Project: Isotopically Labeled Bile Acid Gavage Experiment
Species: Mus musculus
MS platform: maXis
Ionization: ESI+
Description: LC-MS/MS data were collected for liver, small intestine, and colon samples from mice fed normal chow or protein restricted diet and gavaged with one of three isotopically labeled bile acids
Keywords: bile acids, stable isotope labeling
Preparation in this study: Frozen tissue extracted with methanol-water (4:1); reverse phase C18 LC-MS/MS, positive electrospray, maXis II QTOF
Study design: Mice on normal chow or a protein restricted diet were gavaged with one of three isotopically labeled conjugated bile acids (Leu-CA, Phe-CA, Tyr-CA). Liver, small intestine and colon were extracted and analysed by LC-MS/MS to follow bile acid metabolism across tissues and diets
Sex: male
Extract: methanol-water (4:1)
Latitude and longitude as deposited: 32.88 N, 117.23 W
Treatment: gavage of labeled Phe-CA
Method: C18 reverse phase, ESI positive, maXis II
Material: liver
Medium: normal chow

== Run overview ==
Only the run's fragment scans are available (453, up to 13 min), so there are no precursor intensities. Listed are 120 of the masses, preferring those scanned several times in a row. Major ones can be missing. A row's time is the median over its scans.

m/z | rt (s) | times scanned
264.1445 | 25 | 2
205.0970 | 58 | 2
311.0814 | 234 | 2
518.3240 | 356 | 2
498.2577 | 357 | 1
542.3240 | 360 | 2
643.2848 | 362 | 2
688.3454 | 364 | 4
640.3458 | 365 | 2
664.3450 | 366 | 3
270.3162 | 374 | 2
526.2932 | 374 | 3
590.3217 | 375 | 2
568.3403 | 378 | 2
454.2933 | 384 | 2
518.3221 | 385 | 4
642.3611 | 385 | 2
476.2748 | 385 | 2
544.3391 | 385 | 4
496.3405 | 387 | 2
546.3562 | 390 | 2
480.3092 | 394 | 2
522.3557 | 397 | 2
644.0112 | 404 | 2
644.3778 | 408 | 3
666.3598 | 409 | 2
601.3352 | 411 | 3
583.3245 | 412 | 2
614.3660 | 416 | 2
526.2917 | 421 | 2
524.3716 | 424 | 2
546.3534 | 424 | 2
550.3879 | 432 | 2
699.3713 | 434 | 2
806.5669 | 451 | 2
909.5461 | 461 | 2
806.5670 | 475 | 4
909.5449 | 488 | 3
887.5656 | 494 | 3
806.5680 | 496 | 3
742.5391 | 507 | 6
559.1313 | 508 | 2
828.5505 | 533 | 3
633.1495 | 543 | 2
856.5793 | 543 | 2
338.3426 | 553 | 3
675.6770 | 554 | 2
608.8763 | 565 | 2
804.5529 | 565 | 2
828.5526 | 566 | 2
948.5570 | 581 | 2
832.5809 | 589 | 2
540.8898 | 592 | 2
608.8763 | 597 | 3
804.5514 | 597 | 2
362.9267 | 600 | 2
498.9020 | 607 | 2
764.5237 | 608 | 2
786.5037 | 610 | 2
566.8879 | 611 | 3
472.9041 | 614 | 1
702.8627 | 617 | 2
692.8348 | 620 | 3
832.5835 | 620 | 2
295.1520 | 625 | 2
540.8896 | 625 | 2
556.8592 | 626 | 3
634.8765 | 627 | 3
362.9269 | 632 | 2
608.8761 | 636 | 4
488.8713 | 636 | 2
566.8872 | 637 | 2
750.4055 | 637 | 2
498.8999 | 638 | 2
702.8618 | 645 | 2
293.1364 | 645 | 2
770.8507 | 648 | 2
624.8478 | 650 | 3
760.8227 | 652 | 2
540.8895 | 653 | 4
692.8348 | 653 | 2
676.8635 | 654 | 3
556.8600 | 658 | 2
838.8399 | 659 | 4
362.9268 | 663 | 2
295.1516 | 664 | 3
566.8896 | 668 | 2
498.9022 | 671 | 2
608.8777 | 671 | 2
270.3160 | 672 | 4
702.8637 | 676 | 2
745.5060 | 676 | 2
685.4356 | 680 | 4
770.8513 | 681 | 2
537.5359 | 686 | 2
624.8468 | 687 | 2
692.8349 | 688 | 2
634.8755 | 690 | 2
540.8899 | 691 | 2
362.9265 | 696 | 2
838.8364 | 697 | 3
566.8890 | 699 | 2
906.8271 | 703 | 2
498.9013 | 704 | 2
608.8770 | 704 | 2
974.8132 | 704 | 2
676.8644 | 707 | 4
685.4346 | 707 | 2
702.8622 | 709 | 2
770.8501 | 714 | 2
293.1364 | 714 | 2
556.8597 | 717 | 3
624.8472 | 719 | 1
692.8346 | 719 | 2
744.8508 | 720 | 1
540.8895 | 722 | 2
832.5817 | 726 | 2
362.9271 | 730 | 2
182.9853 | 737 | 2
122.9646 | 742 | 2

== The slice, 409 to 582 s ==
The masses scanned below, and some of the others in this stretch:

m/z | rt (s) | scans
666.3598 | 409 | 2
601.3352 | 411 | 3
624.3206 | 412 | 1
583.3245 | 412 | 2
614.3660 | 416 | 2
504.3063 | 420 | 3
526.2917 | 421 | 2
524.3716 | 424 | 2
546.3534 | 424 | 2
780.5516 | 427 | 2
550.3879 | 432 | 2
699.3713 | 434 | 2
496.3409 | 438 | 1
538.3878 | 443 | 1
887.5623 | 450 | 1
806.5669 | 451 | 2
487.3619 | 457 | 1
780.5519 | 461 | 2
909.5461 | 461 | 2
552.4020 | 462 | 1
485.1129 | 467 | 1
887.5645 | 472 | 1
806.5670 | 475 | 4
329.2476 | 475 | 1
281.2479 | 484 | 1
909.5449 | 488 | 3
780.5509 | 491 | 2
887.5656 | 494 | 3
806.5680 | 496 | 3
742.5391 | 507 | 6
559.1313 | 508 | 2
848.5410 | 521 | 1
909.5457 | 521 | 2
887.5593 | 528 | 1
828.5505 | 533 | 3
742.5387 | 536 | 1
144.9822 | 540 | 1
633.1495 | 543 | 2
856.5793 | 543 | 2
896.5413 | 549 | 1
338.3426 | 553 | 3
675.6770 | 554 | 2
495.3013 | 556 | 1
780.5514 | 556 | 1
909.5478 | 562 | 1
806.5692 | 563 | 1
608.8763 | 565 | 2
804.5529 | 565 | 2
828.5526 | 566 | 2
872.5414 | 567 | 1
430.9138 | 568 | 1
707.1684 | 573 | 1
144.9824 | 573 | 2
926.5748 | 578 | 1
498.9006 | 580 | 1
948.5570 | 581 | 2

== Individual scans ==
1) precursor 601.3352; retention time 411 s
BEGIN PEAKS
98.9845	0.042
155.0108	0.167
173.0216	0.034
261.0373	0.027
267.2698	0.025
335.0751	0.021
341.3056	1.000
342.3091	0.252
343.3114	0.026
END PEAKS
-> Probably LPI 18:0, C27H53O12P, as [M+H]+. (p = 0.78).
Peak formulas, by exact mass: 98.9845 H4O4P+ | 155.0108 C3H8O5P+ | 341.3056 C21H41O3+

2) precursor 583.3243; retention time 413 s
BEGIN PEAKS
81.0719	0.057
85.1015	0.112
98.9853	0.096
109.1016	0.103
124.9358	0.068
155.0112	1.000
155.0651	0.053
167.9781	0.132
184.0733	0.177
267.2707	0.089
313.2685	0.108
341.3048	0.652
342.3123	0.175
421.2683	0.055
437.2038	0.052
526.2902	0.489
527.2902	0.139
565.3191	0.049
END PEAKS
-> Probably LPI 18:0, C27H53O12P, as [M+H-H2O]+. (p = 0.74).
Peak formulas, by exact mass: 85.1015 C6H13+ | 98.9853 H4O4P+ | 109.1016 C8H13+ | 155.0112 C3H8O5P+ | 341.3048 C21H41O3+

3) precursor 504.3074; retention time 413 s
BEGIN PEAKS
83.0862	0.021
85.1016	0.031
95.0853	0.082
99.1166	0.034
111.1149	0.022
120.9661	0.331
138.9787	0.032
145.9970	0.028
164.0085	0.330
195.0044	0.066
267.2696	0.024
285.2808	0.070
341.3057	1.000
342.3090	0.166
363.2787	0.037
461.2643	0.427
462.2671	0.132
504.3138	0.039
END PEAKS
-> Probably LPE 18:0, C23H48NO7P, as [M+Na]+. (p = 0.76).
Peak formulas, by exact mass: 95.0853 C7H11+ | 164.0085 C2H8NNaO4P+ | 341.3057 C21H41O3+ loss of C2H7NNaO4P | 461.2643 C21H43NaO7P+ loss of C2H5N

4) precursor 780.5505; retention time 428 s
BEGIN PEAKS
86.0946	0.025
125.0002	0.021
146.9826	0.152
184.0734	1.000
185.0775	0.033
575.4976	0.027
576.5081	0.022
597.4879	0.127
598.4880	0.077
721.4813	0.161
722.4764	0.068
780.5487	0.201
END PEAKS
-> Best ion formula, uncertain: C42H80NNaO8P+. (p = 0.62). Class: Glycerophospholipids.
Peak formulas, by exact mass: 146.9826 C2H5NaO4P+ | 721.4813 C39H71NaO8P+ loss of C3H9N | 722.4764 C38H70NNaO8P+ loss of C4H10 | 780.5487 precursor

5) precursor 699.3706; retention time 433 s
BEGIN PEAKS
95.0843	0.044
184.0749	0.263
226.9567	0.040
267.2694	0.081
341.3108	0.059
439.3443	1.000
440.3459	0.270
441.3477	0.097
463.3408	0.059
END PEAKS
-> A weak lead: PI 23:1;O, C32H59O14P, [M+H]+. (p = 0.78).
Peak formulas, by exact mass: 267.2694 C18H35O+ | 439.3443 C26H47O5+

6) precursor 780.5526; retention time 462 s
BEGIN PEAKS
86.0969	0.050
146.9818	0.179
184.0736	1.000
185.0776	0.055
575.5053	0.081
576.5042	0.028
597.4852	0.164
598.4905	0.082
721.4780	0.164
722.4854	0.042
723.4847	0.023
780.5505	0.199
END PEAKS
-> Best ion formula, uncertain: C42H80NNaO8P+. (p = 0.62). Class: Glycerophospholipids.
Peak formulas, by exact mass: 86.0969 C5H12N+ | 146.9818 C2H5NaO4P+ | 575.5053 C37H67O4+ | 721.4780 C39H71NaO8P+ loss of C3H9N | 780.5505 precursor

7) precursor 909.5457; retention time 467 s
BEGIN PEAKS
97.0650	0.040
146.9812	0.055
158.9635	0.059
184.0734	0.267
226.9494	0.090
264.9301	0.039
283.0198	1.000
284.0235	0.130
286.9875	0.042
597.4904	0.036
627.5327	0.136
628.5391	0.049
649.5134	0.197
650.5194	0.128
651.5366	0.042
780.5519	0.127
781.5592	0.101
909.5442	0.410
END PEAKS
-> C47H83NaO13P+; most likely C47H83O13P as [M+Na]+. No structure assigned. (p = 0.86). Class: Glycerophospholipids. This scan alone may not settle the call.
Peak formulas, by exact mass: 146.9812 C2H5NaO4P+ | 283.0198 C6H13NaO9P+ | 627.5327 C39H72NaO4+ | 909.5442 precursor

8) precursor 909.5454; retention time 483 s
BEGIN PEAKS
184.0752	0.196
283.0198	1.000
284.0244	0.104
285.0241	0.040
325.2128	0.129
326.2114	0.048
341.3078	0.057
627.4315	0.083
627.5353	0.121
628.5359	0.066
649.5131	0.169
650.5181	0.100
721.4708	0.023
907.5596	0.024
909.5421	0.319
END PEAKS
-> C47H83NaO13P+; most likely C47H83O13P as [M+Na]+. No structure assigned. (p = 0.76). Class: Glycerophospholipids.
Peak formulas, by exact mass: 283.0198 C6H13NaO9P+ | 909.5421 precursor

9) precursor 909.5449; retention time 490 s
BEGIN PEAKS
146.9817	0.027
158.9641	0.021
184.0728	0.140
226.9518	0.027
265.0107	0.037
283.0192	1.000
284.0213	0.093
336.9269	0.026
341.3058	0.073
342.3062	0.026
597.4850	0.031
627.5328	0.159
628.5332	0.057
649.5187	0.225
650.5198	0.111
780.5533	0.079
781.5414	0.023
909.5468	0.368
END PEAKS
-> A weak lead: PI 38:4, C47H83O13P, [M+Na]+. (p = 0.54).
Peak formulas, by exact mass: 283.0192 C6H13NaO9P+ | 341.3058 C21H41O3+ | 627.5328 C39H72NaO4+ | 909.5468 precursor

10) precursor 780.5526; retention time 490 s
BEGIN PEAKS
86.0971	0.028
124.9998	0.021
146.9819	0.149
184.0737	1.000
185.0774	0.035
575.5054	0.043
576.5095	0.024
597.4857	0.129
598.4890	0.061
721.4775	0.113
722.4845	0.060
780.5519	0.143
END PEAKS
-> Best ion formula, uncertain: C42H80NNaO8P+. (p = 0.62). Class: Glycerophospholipids.
Peak formulas, by exact mass: 146.9819 C2H5NaO4P+ | 575.5054 C37H67O4+ | 721.4775 C39H71NaO8P+ loss of C3H9N | 780.5519 precursor

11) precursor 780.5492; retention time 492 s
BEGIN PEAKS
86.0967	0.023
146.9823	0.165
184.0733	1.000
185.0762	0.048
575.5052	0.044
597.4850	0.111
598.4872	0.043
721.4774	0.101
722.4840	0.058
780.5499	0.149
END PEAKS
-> Best ion formula, uncertain: C42H80NNaO8P+. (p = 0.62). Class: Glycerophospholipids.
Peak formulas, by exact mass: 146.9823 C2H5NaO4P+ | 575.5052 C37H67O4+ | 721.4774 C39H71NaO8P+ loss of C3H9N | 780.5499 precursor

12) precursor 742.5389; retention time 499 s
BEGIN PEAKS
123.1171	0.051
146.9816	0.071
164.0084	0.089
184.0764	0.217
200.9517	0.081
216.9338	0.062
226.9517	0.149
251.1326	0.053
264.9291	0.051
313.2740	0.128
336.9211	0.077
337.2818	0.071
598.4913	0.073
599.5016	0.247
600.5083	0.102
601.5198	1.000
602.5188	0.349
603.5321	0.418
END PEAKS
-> Ion formula C41H77NO8P+; adduct and structure open. (p = 0.98). Class: Glycerophospholipids. This scan alone may not settle the call.
Peak formulas, by exact mass: 123.1171 C9H15+ | 184.0764 C12H10NO+ | 313.2740 C19H37O3+ | 601.5198 C39H69O4+ loss of C2H8NO4P

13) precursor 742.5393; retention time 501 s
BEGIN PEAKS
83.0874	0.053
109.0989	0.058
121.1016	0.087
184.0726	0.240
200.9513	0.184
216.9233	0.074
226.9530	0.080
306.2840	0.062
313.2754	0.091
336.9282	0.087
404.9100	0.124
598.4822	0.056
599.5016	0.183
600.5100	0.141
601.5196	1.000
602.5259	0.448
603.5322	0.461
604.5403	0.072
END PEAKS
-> Ion formula C41H77NO8P+; adduct and structure open. (p = 0.98). Class: Glycerophospholipids. This scan alone may not settle the call.
Peak formulas, by exact mass: 121.1016 C9H13+ | 313.2754 C19H37O3+ | 601.5196 C39H69O4+ loss of C2H8NO4P

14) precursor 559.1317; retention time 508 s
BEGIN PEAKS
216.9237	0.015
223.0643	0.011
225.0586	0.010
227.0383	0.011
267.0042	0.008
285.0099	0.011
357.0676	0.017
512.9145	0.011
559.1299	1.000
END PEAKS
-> Best ion formula, uncertain: C25H27N4O7S2+. This scan alone may not settle the call. (p = 0.70).
Peak formulas, by exact mass: 225.0586 C11H13O3S+ | 285.0099 C8H13O7S2+ | 559.1299 precursor
Chance of each structure for C25H26N4O7S2 [M+H]+: COc1cccc(C=NNC(=O)C2CN(S(=O)(=O)c3ccccc3)CCN2S(=O)(=O)c2ccccc2)c1O, p=25% | other, p=75%

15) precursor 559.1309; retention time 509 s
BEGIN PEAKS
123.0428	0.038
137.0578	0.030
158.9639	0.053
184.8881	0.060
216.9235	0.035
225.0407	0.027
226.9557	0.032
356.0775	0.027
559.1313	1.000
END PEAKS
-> Best ion formula, uncertain: C25H27N4O7S2+. This scan alone may not settle the call. (p = 0.70).
Peak formulas, by exact mass: 123.0428 C5H5N3O+• | 137.0578 C6H7N3O+• | 559.1313 precursor
Chance of each structure for C25H26N4O7S2 [M+H]+: COc1cccc(C=NNC(=O)C2CN(S(=O)(=O)c3ccccc3)CCN2S(=O)(=O)c2ccccc2)c1O, p=25% | other, p=75%

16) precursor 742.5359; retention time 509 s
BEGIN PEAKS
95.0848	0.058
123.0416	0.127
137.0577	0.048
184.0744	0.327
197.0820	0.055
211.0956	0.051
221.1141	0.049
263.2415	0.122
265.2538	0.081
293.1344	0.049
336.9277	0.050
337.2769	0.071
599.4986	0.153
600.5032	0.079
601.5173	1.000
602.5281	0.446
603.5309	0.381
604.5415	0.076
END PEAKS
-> Ion formula C41H77NO8P+; adduct and structure open.

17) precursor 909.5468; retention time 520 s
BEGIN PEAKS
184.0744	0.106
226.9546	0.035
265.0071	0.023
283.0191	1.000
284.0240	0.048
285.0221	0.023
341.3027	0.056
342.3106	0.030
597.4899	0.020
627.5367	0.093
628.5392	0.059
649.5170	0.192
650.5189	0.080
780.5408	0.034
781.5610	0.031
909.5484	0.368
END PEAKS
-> A weak lead: PI 38:4, C47H83O13P, [M+Na]+. (p = 0.54).
Peak formulas, by exact mass: 283.0191 C6H13NaO9P+ | 627.5367 C41H71O4+ | 909.5484 precursor

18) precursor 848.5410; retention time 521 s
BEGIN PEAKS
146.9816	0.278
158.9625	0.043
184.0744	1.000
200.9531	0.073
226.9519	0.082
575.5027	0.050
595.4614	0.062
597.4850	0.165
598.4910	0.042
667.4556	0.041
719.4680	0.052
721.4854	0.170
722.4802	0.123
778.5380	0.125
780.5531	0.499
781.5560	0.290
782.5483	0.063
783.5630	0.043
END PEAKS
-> Best ion formula, uncertain: C45H80NNaO10P+. Another ion of the same compound would help confirm this. (p = 0.59).
Peak formulas, by exact mass: 146.9816 C2H5NaO4P+ | 719.4680 C41H68O8P+

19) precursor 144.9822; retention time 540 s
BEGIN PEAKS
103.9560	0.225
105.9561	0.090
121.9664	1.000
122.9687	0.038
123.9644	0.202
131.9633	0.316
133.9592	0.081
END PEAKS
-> Reads as inorganic or metal-containing ion. (p = 0.80)

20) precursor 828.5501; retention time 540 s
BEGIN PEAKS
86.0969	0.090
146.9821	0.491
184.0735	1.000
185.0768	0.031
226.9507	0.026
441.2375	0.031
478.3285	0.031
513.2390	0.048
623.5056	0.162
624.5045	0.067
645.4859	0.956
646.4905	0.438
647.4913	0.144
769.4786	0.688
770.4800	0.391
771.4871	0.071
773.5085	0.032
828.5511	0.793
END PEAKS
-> Best ion formula, uncertain: C46H80NNaO8P+. (p = 0.89). Class: Glycerophospholipids.
Peak formulas, by exact mass: 86.0969 C5H12N+ | 146.9821 C2H5NaO4P+ | 513.2390 C27H39NaO6P+ | 623.5056 C41H67O4+ | 769.4786 C43H71NaO8P+ loss of C3H9N | 828.5511 precursor

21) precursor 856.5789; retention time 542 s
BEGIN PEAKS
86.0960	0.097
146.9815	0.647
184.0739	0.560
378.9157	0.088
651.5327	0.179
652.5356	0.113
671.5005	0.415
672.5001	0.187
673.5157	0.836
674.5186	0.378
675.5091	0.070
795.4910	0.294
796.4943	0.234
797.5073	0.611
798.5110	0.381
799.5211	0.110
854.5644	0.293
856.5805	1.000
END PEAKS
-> Probably PC 40:7, C48H82NO8P, as [M+Na]+. The selected precursor is its M+2 isotope peak. (p = 0.86)

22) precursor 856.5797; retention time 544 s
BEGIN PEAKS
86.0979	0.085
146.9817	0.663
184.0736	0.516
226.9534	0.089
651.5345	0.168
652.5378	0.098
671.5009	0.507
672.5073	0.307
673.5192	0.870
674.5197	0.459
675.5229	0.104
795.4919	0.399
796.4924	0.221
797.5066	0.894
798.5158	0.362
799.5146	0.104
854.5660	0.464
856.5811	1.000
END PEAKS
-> Ion formula C48H84NNaO8P+; adduct and structure open. (p = 0.94). Class: Glycerophospholipids. This scan alone may not settle the call.
Peak formulas, by exact mass: 146.9817 C2H5NaO4P+ | 798.5158 C45H76NaO8P+• | 799.5146 C44H75NNaO8P+• | 856.5811 precursor

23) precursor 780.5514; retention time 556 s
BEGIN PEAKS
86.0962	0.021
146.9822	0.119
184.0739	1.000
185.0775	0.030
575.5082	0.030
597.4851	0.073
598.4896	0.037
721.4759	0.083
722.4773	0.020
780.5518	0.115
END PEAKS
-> Best ion formula, uncertain: C42H80NNaO8P+. (p = 0.62). Class: Glycerophospholipids.
Peak formulas, by exact mass: 146.9822 C2H5NaO4P+ | 780.5518 precursor

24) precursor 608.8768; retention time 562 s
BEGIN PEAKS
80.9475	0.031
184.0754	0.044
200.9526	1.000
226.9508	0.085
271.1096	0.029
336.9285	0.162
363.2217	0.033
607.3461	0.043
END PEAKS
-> Reads as inorganic or metal-containing ion. (p = 0.80)

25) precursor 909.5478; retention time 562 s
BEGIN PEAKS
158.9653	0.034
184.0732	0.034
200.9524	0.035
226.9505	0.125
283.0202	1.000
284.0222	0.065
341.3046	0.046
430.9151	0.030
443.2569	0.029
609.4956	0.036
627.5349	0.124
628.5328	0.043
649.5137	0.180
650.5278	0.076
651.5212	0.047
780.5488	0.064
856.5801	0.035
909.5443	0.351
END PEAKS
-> A weak lead: PI 38:4, C47H83O13P, [M+Na]+. (p = 0.52).
Peak formulas, by exact mass: 283.0202 C6H13NaO9P+ | 341.3046 C21H41O3+ | 909.5443 precursor

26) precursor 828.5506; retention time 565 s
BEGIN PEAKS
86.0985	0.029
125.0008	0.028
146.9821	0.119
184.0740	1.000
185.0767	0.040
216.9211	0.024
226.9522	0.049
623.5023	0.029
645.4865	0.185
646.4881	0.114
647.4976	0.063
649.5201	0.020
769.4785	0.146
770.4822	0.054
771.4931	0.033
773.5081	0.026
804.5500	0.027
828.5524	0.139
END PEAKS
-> Best ion formula, uncertain: C46H80NNaO8P+. (p = 0.89). Class: Glycerophospholipids.
Peak formulas, by exact mass: 146.9821 C2H5NaO4P+ | 769.4785 C43H71NaO8P+ loss of C3H9N | 828.5524 precursor

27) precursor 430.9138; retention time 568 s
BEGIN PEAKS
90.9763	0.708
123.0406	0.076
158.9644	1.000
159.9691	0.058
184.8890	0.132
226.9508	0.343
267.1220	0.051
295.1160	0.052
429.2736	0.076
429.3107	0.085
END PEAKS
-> Reads as salt cluster ion. (p = 0.84)

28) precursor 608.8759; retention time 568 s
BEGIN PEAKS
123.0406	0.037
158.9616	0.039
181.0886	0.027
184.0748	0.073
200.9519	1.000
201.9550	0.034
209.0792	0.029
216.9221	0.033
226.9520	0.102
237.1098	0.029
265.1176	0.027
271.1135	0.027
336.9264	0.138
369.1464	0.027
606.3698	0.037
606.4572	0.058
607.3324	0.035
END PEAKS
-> Reads as inorganic or metal-containing ion. (p = 0.80)

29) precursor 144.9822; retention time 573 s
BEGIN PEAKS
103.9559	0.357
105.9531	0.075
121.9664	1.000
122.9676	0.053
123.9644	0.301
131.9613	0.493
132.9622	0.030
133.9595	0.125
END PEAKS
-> Reads as inorganic or metal-containing ion. (p = 0.80)

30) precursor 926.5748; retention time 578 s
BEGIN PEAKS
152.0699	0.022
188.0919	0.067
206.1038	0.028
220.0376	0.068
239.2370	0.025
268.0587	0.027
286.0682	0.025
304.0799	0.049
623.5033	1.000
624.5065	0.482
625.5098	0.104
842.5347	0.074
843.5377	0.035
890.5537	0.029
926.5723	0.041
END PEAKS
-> Tentatively CCC=CCC=CCC=CCC=CCC=CCC=CCCC(=O)OC(COC(=O)CCCCCCCCCCCCCCC)COP(=O)(O)OCCNCC1(O)OCC(O)C(O)C1O or a related isomer (C49H84NO13P, [M+H]+). (p = 0.57). Class: Glycerophospholipids.
Peak formulas, by exact mass: 188.0919 C8H14NO4+ | 220.0376 C7H11NO5P+ | 304.0799 C8H19NO9P+ | 842.5347 C48H77NO9P+ | 926.5723 precursor

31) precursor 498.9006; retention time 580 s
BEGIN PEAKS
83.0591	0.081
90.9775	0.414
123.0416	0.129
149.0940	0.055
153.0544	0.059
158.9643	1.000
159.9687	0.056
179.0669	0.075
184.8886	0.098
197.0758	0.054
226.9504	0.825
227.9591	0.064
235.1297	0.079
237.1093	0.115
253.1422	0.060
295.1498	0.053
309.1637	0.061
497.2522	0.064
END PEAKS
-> Reads as salt cluster ion. (p = 0.64)

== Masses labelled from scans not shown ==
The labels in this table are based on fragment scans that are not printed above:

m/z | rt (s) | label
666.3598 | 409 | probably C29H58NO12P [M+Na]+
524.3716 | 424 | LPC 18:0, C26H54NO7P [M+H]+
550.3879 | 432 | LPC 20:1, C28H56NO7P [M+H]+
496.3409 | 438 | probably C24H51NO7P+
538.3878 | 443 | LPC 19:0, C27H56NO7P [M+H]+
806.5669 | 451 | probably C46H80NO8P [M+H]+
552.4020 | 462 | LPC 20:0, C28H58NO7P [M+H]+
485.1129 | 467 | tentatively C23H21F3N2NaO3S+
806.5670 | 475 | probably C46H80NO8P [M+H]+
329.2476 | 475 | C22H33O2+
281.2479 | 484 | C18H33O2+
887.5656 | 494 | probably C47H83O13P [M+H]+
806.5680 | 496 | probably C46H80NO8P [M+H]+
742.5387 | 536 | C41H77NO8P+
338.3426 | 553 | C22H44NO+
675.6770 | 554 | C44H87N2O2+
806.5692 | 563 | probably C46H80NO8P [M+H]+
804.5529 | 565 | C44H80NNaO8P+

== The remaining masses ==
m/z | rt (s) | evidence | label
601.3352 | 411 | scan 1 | likely LPI 18:0, C27H53O12P [M+H]+
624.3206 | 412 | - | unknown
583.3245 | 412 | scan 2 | likely LPI 18:0, C27H53O12P [M+H-H2O]+
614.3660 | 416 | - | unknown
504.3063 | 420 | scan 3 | likely LPE 18:0, C23H48NO7P [M+Na]+
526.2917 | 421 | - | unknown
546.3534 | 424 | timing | probably [M+Na]+ of the molecule that gives 524.3716 (LPC 18:0)
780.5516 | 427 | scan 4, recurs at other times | tentatively C42H80NNaO8P+ (perhaps background, or a peak's tail)
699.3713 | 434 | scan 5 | tentatively PI 23:1;O, C32H59O14P [M+H]+
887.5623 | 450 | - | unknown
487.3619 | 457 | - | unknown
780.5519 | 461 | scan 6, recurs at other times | tentatively C42H80NNaO8P+ (perhaps background, or a peak's tail)
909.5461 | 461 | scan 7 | probably C47H83O13P [M+Na]+
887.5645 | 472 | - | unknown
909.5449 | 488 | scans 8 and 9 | tentatively PI 38:4, C47H83O13P [M+Na]+
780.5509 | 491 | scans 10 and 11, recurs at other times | tentatively C42H80NNaO8P+ (perhaps background, or a peak's tail)
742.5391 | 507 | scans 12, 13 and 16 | probably C41H77NO8P+
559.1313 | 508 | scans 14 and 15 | tentatively C25H27N4O7S2+
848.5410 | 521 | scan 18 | tentatively C45H80NNaO10P+
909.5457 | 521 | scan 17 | tentatively PI 38:4, C47H83O13P [M+Na]+
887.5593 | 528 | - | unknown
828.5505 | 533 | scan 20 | tentatively C46H80NNaO8P+
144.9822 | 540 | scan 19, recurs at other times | probably an inorganic or metal-containing ion (perhaps background, or a peak's tail)
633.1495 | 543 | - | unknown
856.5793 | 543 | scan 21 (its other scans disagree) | perhaps an isotope peak of C48H82NNaO8P+
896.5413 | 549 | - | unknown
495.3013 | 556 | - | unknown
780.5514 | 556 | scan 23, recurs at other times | tentatively C42H80NNaO8P+ (perhaps background, or a peak's tail)
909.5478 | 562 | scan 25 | tentatively PI 38:4, C47H83O13P [M+Na]+
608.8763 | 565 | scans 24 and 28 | probably an inorganic or metal-containing ion
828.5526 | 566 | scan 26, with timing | probably [M+Na]+ of the molecule that gives 806.5692 (C46H80NO8P)
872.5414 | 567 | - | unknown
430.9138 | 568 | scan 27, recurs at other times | probably a salt cluster ion (perhaps background, or a peak's tail)
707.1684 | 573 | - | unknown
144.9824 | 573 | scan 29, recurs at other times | probably an inorganic or metal-containing ion (perhaps background, or a peak's tail)
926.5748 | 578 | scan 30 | tentatively CCC=CCC=CCC=CCC=CCC=CCC=CCCC(=O)OC(COC(=O)CCCCCCCCCCCCCCC)COP(=O)(O)OCCNCC1(O)OCC(O)C(O)C1O or an isomer, C49H84NO13P [M+H]+
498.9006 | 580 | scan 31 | probably a salt cluster ion
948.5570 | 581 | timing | probably [M+Na]+ of the molecule that gives 926.5748 (C49H84NO13P)

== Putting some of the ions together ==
- At 424 s, 2 masses probably come from one molecule, LPC 18:0 (C26H54NO7P): 524.3716 [M+H]+ and 546.3534 [M+Na]+.
- At 563 s, 2 masses probably come from one molecule, C46H80NO8P: 806.5692 [M+H]+ and 828.5526 [M+Na]+.
- At 578 s, 2 masses probably come from one molecule, tentatively CCC=CCC=CCC=CCC=CCC=CCC=CCCC(=O)OC(COC(=O)CCCCCCCCCCCCCCC)COP(=O)(O)OCCNCC1(O)OCC(O)C(O)C1O or an isomer (C49H84NO13P): 926.5748 [M+H]+ and 948.5570 [M+Na]+.